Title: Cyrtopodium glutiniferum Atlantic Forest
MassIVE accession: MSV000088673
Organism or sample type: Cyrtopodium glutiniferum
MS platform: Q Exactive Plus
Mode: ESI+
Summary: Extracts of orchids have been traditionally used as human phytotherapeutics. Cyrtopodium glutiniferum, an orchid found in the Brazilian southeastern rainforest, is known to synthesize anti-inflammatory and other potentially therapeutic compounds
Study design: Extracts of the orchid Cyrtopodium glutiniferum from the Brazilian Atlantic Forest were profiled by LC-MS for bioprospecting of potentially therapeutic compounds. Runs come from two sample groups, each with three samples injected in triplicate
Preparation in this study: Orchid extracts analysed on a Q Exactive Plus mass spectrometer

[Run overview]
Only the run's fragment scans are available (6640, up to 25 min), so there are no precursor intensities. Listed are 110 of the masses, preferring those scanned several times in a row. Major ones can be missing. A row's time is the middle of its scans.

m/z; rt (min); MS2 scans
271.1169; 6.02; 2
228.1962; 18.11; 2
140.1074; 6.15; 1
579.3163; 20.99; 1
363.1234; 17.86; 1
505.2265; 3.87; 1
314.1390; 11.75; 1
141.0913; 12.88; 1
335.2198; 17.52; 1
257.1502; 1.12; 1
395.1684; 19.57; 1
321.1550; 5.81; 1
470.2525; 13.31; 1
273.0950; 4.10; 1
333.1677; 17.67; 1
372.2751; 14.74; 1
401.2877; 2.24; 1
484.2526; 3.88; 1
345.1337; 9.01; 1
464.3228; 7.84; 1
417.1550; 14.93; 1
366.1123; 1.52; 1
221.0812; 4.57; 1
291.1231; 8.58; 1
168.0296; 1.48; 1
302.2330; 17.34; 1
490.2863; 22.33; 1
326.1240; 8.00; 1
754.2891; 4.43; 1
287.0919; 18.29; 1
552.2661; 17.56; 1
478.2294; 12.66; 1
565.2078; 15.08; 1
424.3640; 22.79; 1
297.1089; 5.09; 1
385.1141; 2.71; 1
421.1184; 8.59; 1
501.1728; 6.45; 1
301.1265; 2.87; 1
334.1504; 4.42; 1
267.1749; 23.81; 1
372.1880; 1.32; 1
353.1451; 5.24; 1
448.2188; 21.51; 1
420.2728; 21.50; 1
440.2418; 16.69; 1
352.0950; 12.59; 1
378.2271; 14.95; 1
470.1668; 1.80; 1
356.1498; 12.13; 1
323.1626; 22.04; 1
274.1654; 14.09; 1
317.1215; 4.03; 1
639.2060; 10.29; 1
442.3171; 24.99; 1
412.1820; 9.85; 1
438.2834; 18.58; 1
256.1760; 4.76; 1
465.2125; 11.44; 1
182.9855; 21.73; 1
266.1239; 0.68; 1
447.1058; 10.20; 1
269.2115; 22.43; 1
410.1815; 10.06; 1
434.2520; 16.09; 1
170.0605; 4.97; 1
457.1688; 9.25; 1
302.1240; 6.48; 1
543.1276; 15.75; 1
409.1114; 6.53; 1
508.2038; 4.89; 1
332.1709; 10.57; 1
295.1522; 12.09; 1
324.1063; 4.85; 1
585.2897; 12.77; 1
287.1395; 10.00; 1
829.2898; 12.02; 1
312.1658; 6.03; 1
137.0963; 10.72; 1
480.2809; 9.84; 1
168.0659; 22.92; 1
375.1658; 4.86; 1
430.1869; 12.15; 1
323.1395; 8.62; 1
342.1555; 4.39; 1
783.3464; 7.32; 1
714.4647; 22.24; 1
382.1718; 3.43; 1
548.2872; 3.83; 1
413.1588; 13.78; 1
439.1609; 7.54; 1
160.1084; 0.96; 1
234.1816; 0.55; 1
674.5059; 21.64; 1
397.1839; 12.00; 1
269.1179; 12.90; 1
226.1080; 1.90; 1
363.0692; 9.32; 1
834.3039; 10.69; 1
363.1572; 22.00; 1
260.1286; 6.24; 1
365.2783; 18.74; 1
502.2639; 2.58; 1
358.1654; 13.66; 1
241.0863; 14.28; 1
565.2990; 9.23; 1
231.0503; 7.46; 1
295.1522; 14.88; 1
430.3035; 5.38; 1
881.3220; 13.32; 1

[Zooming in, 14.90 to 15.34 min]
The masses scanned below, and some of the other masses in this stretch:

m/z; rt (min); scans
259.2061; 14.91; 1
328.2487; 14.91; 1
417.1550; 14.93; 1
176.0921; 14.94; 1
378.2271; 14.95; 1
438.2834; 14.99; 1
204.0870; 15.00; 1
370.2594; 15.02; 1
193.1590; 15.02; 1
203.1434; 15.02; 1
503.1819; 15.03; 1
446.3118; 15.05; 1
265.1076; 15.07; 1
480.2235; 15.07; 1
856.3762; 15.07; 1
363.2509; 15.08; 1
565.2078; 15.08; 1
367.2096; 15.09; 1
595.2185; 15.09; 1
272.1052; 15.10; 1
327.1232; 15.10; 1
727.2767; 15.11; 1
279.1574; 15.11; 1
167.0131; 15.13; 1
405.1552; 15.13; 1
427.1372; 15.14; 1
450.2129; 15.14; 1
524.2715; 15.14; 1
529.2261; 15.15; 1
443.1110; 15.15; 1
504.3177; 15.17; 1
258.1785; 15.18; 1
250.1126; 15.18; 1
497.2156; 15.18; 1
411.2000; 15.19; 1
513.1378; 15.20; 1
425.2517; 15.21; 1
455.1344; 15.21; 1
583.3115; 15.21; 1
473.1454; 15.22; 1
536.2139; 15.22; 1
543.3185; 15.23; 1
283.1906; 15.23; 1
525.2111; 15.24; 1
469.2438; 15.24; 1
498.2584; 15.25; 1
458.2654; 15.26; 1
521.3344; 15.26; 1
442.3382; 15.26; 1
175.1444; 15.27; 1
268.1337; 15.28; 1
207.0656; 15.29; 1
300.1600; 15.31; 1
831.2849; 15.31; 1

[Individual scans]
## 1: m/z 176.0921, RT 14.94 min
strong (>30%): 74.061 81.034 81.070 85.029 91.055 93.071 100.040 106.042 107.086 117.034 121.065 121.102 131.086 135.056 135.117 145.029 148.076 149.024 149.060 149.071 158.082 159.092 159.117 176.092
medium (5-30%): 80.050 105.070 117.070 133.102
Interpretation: Ion C7H14NO4+, likely [M+H]+ of C7H13NO4; structure open.

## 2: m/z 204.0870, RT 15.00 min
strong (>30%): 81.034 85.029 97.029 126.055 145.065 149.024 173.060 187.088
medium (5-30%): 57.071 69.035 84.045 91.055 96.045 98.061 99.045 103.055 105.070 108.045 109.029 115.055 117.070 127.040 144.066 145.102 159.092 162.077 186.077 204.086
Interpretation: Best ion formula, uncertain: C8H14NO5+.
Possible structures for C8H15NO6 [M+H-H2O]+ (probability): 0.21 N-Acetyl-glucopyranosylamine, CC(=O)NC1OC(CO)C(O)C(O)C1O; 0.79 none of these
Peaks: 57.071 = C4H9+ loss of C4H5NO5; 69.035 = C4H5O+ loss of C4H9NO4; 81.034 = C5H5O+ loss of C3H9NO4; 84.045 = C4H6NO+ loss of C4H8O4; 85.029 = C4H5O2+ loss of C4H9NO3; 91.055 = C7H7+; 96.045 = C5H6NO+ loss of C3H8O4; 97.029 = C5H5O2+ loss of C3H9NO3; 98.061 = C5H8NO+ loss of C3H6O4; 99.045 = C5H7O2+ loss of C3H7NO3; 108.045 = C6H6NO+; 109.029 = C6H5O2+; 126.055 = C6H8NO2+ loss of C2H6O3; 127.040 = C6H7O3+ loss of C2H7NO2; 144.066 = C6H10NO3+ loss of C2H4O2; 162.077 = C6H12NO4+ loss of C2H2O; 186.077 = C8H12NO4+ loss of H2O; 204.086 = C8H14NO5+ precursor

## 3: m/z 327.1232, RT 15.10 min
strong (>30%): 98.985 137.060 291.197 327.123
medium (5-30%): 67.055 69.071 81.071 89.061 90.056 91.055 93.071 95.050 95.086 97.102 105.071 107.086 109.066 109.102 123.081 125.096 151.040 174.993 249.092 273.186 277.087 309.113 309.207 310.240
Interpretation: Best ion formula, uncertain: C19H19O5+.
Peaks: 67.055 = C5H7+; 69.071 = C5H9+; 81.071 = C6H9+; 91.055 = C7H7+; 93.071 = C7H9+; 95.050 = C6H7O+; 95.086 = C7H11+; 97.102 = C7H13+; 105.071 = C8H9+; 107.086 = C8H11+; 109.066 = C7H9O+; 109.102 = C8H13+; 123.081 = C8H11O+; 125.096 = C8H13O+; 137.060 = C8H9O2+ loss of C11H10O3; 151.040 = C8H7O3+ loss of C11H12O2; 249.092 = C17H13O2+ loss of C2H6O3; 277.087 = C18H13O3+; 309.113 = C19H17O4+ loss of H2O; 327.123 = C19H19O5+ precursor

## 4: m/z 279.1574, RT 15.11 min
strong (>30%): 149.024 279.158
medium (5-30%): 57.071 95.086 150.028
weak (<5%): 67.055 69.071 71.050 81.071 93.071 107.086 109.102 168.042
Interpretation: Ion formula C14H24NaO4+; adduct and structure open. A better scan would help confirm this.

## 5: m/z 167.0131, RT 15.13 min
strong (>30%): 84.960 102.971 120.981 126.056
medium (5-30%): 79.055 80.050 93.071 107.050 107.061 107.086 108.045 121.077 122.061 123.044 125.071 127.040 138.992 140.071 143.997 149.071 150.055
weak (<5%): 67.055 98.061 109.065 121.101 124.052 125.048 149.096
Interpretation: Probably not a sample metabolite as such: calcium adduct ion, CaC5H7N2O2+.

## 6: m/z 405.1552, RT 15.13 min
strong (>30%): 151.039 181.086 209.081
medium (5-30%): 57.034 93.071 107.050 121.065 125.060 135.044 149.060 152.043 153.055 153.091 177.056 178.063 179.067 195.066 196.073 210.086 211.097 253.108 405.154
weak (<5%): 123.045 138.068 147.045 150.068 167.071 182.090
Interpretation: Ion C21H25O8+, likely [M+H]+ of C21H24O8; structure open.
Peaks: 57.034 = C3H5O+; 93.071 = C7H9+; 107.050 = C7H7O+; 121.065 = C8H9O+; 123.045 = C7H7O2+; 125.060 = C7H9O2+; 135.044 = C8H7O2+; 147.045 = C9H7O2+; 149.060 = C9H9O2+; 151.039 = C8H7O3+; 153.055 = C8H9O3+; 153.091 = C9H13O2+; 167.071 = C9H11O3+; 177.056 = C10H9O3+; 178.063 = C10H10O3+•; 181.086 = C10H13O3+; 195.066 = C10H11O4+; 196.073 = C10H12O4+•; 209.081 = C11H13O4+ loss of C10H12O4; 211.097 = C11H15O4+ loss of C10H10O4; 253.108 = C13H17O5+ loss of C8H8O3; 405.154 = C21H25O8+ precursor

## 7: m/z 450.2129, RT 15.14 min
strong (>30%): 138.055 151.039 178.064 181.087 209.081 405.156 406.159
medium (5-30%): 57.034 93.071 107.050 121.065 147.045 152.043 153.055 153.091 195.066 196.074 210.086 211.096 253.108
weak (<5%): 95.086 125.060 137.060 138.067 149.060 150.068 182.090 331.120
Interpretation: Best ion formula, uncertain: C23H32NO8+.
Peaks: 57.034 = C3H5O+; 93.071 = C7H9+; 107.050 = C7H7O+; 121.065 = C8H9O+; 137.060 = C8H9O2+; 147.045 = C9H7O2+; 151.039 = C8H7O3+; 153.055 = C8H9O3+; 153.091 = C9H13O2+; 178.064 = C10H10O3+•; 181.087 = C10H13O3+; 195.066 = C10H11O4+; 196.074 = C10H12O4+•; 209.081 = C11H13O4+; 253.108 = C13H17O5+ loss of C10H15NO3; 405.156 = C21H25O8+ loss of C2H7N

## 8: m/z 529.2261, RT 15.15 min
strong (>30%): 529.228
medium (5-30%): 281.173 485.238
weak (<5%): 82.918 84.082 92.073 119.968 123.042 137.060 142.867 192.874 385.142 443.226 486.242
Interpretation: Best ion formula, uncertain: C23H38NaO12+.
Peaks: 123.042 = C5H8NaO2+; 137.060 = C8H9O2+; 281.173 = C14H26NaO4+; 443.226 = C20H36NaO9+ loss of C3H2O3; 485.238 = C22H38NaO10+ loss of CO2; 529.228 = C23H38NaO12+ precursor

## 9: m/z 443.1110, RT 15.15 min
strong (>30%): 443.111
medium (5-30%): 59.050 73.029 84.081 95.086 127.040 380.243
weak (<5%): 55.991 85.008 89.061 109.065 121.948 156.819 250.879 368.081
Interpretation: Comes out with scan 6, and together they fit one molecule, C21H24O8, as [M+H]+ there and [M+K]+ here. Going by this scan only: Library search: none. No confident formula. Neutral losses: C2H5NO2 to 368.081. Low-mass fragments fit 127.040 C6H7O3+, 95.086 C7H11+, 84.081 C5H10N+, 73.029 C3H5O2+, 59.050 C3H7O+. Possible markers: 84.081 (lysine or pipecolate immonium).

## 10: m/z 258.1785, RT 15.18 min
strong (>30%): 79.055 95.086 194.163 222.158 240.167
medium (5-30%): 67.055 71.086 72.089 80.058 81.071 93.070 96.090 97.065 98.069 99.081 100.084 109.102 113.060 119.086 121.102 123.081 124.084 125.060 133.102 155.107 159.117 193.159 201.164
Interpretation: Ion formula C14H25O4+; adduct and structure open. The selected precursor is its M+1 isotope peak.

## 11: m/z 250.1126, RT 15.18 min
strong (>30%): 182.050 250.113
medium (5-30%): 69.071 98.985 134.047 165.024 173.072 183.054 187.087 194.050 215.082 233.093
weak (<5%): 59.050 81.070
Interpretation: Tentatively N-(3-methylbut-2-enyl)-2-methylsulfanyl-7H-purin-6-amine, CSc1nc(NCC=C(C)C)c2[nH]cnc2n1 (C11H15N5S, [M+H]+).
Possible structures for C11H15N5S [M+H]+ (probability): 0.57 N-(3-methylbut-2-enyl)-2-methylsulfanyl-7H-purin-6-amine, CSc1nc(NCC=C(C)C)c2[nH]cnc2n1; 0.43 none of these
Peaks: 69.071 = C5H9+ loss of C6H7N5S; 134.047 = C5H4N5+ loss of C6H12S; 165.024 = C6H5N4S+ loss of C5H11N; 182.050 = C6H8N5S+ loss of C5H8; 194.050 = C7H8N5S+ loss of C4H8; 250.113 = C11H16N5S+ precursor

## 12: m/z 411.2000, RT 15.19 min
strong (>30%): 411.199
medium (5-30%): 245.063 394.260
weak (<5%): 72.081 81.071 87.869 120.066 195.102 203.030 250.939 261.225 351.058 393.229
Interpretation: Best ion formula, uncertain: C19H32NaO8+.

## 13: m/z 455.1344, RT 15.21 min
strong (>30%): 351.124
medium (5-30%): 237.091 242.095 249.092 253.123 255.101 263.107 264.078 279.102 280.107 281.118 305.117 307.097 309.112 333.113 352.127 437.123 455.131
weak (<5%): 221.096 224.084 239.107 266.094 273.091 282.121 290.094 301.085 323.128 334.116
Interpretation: Best ion formula, uncertain: C24H23O9+.
Peaks: 237.091 = C16H13O2+; 242.095 = C15H14O3+•; 249.092 = C17H13O2+; 253.123 = C17H17O2+; 263.107 = C18H15O2+ loss of C6H8O7; 279.102 = C18H15O3+ loss of C6H8O6; 281.118 = C18H17O3+ loss of C6H6O6; 307.097 = C19H15O4+ loss of C5H8O5; 333.113 = C21H17O4+ loss of C3H6O5; 351.124 = C21H19O5+ loss of C3H4O4; 455.131 = C24H23O9+ precursor

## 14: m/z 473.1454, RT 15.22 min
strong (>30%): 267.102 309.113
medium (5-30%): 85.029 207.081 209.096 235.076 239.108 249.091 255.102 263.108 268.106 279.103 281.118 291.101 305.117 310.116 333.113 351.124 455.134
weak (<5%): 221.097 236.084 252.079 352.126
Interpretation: Ion C24H25O10+, likely [M+H]+ of C24H24O10; structure open.
Peaks: 85.029 = C4H5O2+; 207.081 = C15H11O+; 221.097 = C16H13O+; 235.076 = C16H11O2+; 239.108 = C16H15O2+; 255.102 = C16H15O3+; 263.108 = C18H15O2+; 267.102 = C17H15O3+; 279.103 = C18H15O3+ loss of C6H10O7; 281.118 = C18H17O3+ loss of C6H8O7; 309.113 = C19H17O4+ loss of C5H8O6; 333.113 = C21H17O4+ loss of C3H8O6; 351.124 = C21H19O5+ loss of C3H6O5

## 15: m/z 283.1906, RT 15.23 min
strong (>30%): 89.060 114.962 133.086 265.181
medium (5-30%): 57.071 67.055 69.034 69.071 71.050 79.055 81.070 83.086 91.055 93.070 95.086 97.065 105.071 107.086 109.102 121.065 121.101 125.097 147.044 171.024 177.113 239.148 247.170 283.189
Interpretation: Ion C16H27O4+, likely [M+H]+ of C16H26O4; structure open.
Peaks: 57.071 = C4H9+; 67.055 = C5H7+; 69.034 = C4H5O+; 69.071 = C5H9+; 71.050 = C4H7O+; 79.055 = C6H7+; 81.070 = C6H9+; 83.086 = C6H11+; 91.055 = C7H7+ loss of C9H20O4; 93.070 = C7H9+ loss of C9H18O4; 95.086 = C7H11+ loss of C9H16O4; 97.065 = C6H9O+ loss of C10H18O3; 105.071 = C8H9+ loss of C8H18O4; 107.086 = C8H11+ loss of C8H16O4; 109.102 = C8H13+ loss of C8H14O4; 121.065 = C8H9O+ loss of C8H18O3; 121.101 = C9H13+ loss of C7H14O4; 125.097 = C8H13O+ loss of C8H14O3; 147.044 = C9H7O2+; 247.170 = C16H23O2+ loss of 2 H2O; 265.181 = C16H25O3+ loss of H2O; 283.189 = C16H27O4+ precursor

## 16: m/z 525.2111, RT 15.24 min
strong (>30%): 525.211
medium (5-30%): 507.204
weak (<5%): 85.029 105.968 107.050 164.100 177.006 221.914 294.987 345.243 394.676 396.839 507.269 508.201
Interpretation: Best ion formula, uncertain: C27H34NaO9+.

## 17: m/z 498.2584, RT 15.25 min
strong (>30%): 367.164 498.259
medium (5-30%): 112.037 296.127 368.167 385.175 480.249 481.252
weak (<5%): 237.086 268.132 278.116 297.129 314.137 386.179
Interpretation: Ion C25H37N3NaO6+, likely [M+Na]+ of C25H37N3O6; structure open.
Peaks: 112.037 = C3H7NNaO2+; 237.086 = C9H14N2NaO4+; 268.132 = C15H19NNaO2+; 278.116 = C16H17NNaO2+; 314.137 = C16H21NNaO4+ loss of C9H16N2O2; 367.164 = C19H24N2NaO4+ loss of C6H13NO2; 385.175 = C19H26N2NaO5+ loss of C6H11NO; 480.249 = C25H35N3NaO5+ loss of H2O; 498.259 = C25H37N3NaO6+ precursor

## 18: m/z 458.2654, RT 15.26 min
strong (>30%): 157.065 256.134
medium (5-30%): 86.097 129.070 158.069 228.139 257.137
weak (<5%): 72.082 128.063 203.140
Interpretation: Ion C25H36N3O5+, likely [M+H]+ of C25H35N3O5; structure open.
Peaks: 72.082 = C4H10N+; 86.097 = C5H12N+; 129.070 = C10H9+; 157.065 = C11H9O+; 203.140 = C9H19N2O3+; 228.139 = C15H18NO+; 256.134 = C16H18NO2+

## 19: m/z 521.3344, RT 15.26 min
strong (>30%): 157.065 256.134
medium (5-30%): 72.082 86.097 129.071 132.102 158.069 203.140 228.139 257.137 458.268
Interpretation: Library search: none. No confident formula. Low-mass fragments fit 157.065 C11H9O+, 132.102 C6H14NO2+, 129.071 C10H9+, 86.097 C5H12N+, 72.082 C4H10N+.

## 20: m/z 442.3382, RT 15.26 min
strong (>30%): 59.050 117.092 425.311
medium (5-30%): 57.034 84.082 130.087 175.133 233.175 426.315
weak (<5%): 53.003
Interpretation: Likely PPG (7), CC(O)COC(C)COC(C)COC(C)COC(C)COC(C)COC(C)CO (C21H44O8, [M+NH4]+). Likely class: Organooxygen compounds.
Possible structures for C21H44O8 [M+NH4]+ (probability): 0.82 PPG (7), CC(O)COC(C)COC(C)COC(C)COC(C)COC(C)COC(C)CO; 0.03 CC(O)COCC(C)OCC(C)OCC(C)OCC(C)OCC(C)OCC(C)O; 0.15 none of these
Peaks: 53.003 = C3HO+; 57.034 = C3H5O+; 59.050 = C3H7O+; 117.092 = C6H13O2+; 175.133 = C9H19O3+; 233.175 = C12H25O4+

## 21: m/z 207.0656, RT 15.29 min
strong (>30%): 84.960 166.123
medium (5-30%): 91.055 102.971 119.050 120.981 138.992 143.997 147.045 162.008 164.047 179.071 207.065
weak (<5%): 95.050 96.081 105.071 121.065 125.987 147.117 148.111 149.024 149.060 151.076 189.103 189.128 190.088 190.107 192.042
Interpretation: Ion formula C11H11O4+; adduct and structure open. Some main peaks are unassigned, so the spectrum may be mixed.

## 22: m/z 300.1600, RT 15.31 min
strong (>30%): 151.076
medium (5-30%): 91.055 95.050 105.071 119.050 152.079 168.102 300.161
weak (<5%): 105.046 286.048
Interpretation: Ion C18H22NO3+, likely [M+H]+ of C18H21NO3; structure open. Likely class: Phenols.
Peaks: 91.055 = C7H7+; 95.050 = C6H7O+; 105.071 = C8H9+ loss of C10H13NO3; 119.050 = C8H7O+ loss of C10H15NO2; 151.076 = C9H11O2+ loss of C9H11NO; 168.102 = C9H14NO2+ loss of C9H8O; 300.161 = C18H22NO3+ precursor

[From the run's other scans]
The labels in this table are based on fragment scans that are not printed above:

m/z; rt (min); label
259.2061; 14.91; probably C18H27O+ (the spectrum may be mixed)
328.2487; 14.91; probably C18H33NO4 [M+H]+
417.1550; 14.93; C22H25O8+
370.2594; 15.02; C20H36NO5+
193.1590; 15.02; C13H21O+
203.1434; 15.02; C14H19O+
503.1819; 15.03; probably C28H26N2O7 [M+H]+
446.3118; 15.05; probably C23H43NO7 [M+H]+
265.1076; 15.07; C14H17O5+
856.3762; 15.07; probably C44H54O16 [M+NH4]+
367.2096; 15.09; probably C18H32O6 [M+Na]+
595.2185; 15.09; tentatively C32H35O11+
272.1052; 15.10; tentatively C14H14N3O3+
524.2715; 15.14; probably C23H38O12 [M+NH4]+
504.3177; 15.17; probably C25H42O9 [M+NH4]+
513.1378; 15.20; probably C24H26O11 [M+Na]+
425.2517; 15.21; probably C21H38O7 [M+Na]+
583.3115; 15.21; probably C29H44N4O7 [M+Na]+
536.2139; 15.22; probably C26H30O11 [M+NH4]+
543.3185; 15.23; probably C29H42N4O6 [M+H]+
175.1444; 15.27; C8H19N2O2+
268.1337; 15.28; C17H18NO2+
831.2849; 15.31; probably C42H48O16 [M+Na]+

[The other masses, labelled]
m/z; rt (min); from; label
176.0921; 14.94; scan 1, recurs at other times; probably C7H13NO4 [M+H]+ (perhaps background, or a peak's tail)
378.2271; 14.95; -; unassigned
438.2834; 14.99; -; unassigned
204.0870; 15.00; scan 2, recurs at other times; tentatively C8H14NO5+ (perhaps background, or a peak's tail)
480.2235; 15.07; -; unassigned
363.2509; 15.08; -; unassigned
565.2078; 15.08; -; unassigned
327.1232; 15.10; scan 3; tentatively C19H19O5+
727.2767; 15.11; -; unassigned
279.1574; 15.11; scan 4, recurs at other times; probably C14H24NaO4+ (perhaps background, or a peak's tail)
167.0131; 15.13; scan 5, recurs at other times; probably a calcium adduct ion (perhaps background, or a peak's tail)
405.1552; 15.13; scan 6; probably C21H24O8 [M+H]+
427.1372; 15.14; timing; probably [M+Na]+ of the molecule that gives 405.1552 (C21H24O8)
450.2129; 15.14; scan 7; tentatively C23H32NO8+
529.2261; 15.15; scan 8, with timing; probably [M+Na]+ of the molecule that gives 524.2715 (C23H38O12)
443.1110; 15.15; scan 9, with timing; probably [M+K]+ of the molecule that gives 405.1552 (C21H24O8)
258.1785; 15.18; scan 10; perhaps an isotope peak of C14H25O4+
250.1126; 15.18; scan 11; tentatively N-(3-methylbut-2-enyl)-2-methylsulfanyl-7H-purin-6-amine, C11H15N5S [M+H]+
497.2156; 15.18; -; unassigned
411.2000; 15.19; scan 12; tentatively C19H32NaO8+
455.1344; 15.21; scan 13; tentatively C24H23O9+
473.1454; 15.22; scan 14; probably C24H24O10 [M+H]+
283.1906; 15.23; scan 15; probably C16H26O4 [M+H]+
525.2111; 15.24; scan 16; tentatively C27H34NaO9+
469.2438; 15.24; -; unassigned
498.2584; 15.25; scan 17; probably C25H37N3O6 [M+Na]+
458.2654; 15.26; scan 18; probably C25H35N3O5 [M+H]+
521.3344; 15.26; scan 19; unassigned
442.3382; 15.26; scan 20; likely PPG (7), C21H44O8 [M+NH4]+, usually a lab contaminant
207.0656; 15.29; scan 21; probably C11H11O4+ (the spectrum may be mixed)
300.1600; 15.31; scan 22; probably C18H21NO3 [M+H]+

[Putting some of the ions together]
- At 15.13 min, 3 masses probably come from one molecule, C21H24O8: 405.1552 [M+H]+, 427.1372 [M+Na]+ and 443.1110 [M+K]+.
- At 15.14 min, 2 masses probably come from one molecule, C23H38O12: 524.2715 [M+NH4]+ and 529.2261 [M+Na]+.